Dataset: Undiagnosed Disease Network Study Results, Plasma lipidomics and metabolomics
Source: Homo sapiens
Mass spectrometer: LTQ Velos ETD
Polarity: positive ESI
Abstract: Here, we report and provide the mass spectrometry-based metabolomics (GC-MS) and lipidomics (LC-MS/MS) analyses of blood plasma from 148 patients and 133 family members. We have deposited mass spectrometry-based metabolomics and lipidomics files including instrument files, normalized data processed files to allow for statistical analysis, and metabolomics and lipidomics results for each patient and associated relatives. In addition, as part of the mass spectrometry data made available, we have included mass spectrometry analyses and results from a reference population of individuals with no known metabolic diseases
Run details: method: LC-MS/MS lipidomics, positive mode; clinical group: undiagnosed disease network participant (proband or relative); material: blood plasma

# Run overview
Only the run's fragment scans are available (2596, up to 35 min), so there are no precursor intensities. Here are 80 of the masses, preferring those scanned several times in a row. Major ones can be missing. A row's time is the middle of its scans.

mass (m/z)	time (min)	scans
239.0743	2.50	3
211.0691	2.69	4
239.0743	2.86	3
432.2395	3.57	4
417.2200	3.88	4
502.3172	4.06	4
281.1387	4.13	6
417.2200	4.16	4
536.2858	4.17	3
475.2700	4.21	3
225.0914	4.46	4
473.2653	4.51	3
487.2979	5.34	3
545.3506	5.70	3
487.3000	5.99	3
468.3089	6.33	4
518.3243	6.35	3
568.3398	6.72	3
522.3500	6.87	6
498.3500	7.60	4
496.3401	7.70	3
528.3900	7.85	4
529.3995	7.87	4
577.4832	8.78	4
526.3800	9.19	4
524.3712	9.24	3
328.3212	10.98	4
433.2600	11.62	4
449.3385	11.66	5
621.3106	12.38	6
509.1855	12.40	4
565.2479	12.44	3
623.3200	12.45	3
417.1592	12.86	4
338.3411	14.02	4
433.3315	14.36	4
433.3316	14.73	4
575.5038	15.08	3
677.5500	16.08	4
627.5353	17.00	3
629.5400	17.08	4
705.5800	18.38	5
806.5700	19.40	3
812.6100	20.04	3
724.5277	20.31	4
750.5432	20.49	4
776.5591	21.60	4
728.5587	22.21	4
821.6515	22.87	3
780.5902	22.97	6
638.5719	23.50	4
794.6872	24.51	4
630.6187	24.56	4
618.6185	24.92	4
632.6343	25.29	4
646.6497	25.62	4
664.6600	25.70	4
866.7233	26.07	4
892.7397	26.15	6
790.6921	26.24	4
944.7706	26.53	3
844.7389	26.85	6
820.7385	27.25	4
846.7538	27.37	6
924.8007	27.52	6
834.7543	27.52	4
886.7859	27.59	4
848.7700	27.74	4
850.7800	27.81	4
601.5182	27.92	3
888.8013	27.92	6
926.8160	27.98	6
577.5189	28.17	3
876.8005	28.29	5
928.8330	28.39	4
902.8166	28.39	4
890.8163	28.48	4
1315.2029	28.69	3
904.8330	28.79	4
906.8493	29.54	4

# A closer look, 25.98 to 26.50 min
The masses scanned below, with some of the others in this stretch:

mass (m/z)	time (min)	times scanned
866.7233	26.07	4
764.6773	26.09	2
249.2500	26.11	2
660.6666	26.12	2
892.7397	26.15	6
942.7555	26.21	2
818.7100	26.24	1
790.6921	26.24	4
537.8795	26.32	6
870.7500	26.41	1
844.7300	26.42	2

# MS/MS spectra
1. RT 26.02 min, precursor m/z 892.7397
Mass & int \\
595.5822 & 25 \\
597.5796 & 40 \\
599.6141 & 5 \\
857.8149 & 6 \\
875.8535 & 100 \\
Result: Best ion formula, uncertain: C57H98NO6+. Some main peaks are unassigned, so the spectrum may be mixed.

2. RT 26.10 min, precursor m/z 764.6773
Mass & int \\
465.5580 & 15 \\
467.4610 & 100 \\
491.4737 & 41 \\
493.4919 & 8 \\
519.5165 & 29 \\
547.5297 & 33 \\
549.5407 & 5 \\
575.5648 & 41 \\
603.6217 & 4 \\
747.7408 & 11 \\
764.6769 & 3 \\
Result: Ion formula C47H90NO6+; adduct and structure open. This scan alone may not settle the call.

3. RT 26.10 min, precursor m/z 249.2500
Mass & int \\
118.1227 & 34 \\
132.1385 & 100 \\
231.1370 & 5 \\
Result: Not annotated.

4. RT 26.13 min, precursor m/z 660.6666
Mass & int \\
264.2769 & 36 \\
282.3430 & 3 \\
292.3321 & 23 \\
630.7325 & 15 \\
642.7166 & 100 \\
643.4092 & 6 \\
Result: Ion formula C44H86NO2+; adduct and structure open. This scan alone may not settle the call. Some main peaks are unassigned, so the spectrum may be mixed.

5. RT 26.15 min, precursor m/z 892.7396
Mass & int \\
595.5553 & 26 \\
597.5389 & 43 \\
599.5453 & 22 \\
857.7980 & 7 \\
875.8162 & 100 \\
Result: Best ion formula, uncertain: C57H98NO6+. Some main peaks are unassigned, so the spectrum may be mixed.

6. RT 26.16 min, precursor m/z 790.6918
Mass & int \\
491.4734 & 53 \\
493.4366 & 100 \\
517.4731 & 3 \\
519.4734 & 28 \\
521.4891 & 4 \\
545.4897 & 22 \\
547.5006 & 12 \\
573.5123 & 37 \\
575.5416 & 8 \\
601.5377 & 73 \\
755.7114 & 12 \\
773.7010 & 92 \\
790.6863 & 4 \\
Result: Ion formula C49H92NO6+; adduct and structure open. This scan alone may not settle the call.

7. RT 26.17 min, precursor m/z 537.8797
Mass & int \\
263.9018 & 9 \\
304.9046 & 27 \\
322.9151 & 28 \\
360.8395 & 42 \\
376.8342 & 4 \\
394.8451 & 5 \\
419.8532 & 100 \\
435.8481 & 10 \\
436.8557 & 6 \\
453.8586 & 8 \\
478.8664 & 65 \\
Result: Reads as inorganic or metal-containing ion.

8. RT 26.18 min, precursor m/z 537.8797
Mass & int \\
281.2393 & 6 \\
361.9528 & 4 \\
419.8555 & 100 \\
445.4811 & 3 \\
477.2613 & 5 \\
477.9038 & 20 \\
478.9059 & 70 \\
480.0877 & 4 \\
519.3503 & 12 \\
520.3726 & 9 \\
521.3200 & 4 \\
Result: Reads as inorganic or metal-containing ion.

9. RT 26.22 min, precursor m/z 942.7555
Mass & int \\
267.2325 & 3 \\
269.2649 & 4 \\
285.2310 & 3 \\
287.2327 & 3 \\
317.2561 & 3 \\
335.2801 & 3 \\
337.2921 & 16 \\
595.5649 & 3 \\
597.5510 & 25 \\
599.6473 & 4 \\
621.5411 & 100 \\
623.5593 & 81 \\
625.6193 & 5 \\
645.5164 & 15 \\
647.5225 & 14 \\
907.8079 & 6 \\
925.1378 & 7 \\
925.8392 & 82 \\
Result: Best ion formula, uncertain: C61H100NO6+.
Assigned peaks: 597.5510 C40H71NO2+• | 621.5411 C46H69+ | 623.5593 C39H75O5+ | 647.5225 C40H71O6+

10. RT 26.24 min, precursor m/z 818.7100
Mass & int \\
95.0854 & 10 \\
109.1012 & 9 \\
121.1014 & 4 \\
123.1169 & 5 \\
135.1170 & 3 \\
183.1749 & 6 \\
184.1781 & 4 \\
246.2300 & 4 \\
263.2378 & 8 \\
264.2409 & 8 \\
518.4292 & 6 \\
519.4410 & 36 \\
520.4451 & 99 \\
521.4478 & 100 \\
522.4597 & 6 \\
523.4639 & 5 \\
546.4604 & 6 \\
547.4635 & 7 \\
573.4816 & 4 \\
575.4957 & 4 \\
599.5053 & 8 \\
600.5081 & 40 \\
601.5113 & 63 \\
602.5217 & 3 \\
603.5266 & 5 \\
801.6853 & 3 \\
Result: Fragments with one fitting formula: 123.1169 C9H15+, 109.1012 C8H13+, 95.0854 C7H11+.

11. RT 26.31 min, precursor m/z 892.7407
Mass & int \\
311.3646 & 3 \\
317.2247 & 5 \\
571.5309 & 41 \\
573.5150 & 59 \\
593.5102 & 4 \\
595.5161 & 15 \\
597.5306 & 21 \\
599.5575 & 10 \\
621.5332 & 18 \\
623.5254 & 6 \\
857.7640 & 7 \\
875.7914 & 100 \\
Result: Ion formula C57H98NO6+; adduct and structure open. This scan alone may not settle the call.

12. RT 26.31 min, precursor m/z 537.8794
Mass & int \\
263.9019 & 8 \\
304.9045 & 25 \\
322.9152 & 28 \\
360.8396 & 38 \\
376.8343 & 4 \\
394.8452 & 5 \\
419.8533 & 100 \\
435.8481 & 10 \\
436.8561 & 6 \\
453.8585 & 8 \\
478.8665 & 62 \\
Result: Reads as inorganic or metal-containing ion.

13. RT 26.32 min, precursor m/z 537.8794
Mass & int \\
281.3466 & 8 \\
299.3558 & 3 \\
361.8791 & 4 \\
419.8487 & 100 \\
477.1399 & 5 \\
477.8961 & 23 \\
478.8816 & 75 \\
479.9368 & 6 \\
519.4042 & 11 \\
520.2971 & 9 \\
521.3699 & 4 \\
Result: Reads as inorganic or metal-containing ion.

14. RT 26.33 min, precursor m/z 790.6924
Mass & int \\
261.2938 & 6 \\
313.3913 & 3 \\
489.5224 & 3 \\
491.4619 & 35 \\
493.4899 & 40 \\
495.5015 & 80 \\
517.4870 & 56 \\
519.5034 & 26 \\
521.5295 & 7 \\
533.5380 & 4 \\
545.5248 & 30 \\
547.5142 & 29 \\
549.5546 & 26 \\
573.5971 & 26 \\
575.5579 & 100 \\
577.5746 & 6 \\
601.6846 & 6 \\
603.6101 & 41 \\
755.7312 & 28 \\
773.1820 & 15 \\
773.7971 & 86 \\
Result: Ion formula C49H92NO6+; adduct and structure open. This scan alone may not settle the call.

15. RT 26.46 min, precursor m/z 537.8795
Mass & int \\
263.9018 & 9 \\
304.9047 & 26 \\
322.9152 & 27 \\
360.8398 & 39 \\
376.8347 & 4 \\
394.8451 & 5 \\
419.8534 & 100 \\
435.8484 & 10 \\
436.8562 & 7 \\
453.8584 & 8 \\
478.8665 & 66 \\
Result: Reads as inorganic or metal-containing ion.

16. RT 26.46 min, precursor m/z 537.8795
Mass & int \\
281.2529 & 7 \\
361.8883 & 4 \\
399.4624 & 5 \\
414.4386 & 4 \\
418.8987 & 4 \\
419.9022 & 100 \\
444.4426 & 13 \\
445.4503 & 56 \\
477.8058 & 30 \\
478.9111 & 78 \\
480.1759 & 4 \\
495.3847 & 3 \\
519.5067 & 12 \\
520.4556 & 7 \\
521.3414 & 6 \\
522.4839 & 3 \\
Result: Reads as inorganic or metal-containing ion.

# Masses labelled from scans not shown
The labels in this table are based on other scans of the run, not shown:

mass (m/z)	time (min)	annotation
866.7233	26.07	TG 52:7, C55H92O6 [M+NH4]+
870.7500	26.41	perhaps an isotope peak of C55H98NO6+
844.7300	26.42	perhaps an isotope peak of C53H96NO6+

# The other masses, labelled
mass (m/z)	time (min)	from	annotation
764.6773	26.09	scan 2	probably C47H90NO6+
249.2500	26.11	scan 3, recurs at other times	not assigned (perhaps background, or a peak's tail)
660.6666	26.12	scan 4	probably C44H86NO2+ (the spectrum may be mixed)
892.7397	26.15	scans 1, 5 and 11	tentatively C57H98NO6+ (the spectrum may be mixed)
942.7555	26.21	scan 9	tentatively C61H100NO6+
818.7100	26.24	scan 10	not assigned
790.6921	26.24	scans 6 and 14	probably C49H92NO6+
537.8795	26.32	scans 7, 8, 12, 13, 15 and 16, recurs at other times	probably an inorganic or metal-containing ion (perhaps background, or a peak's tail)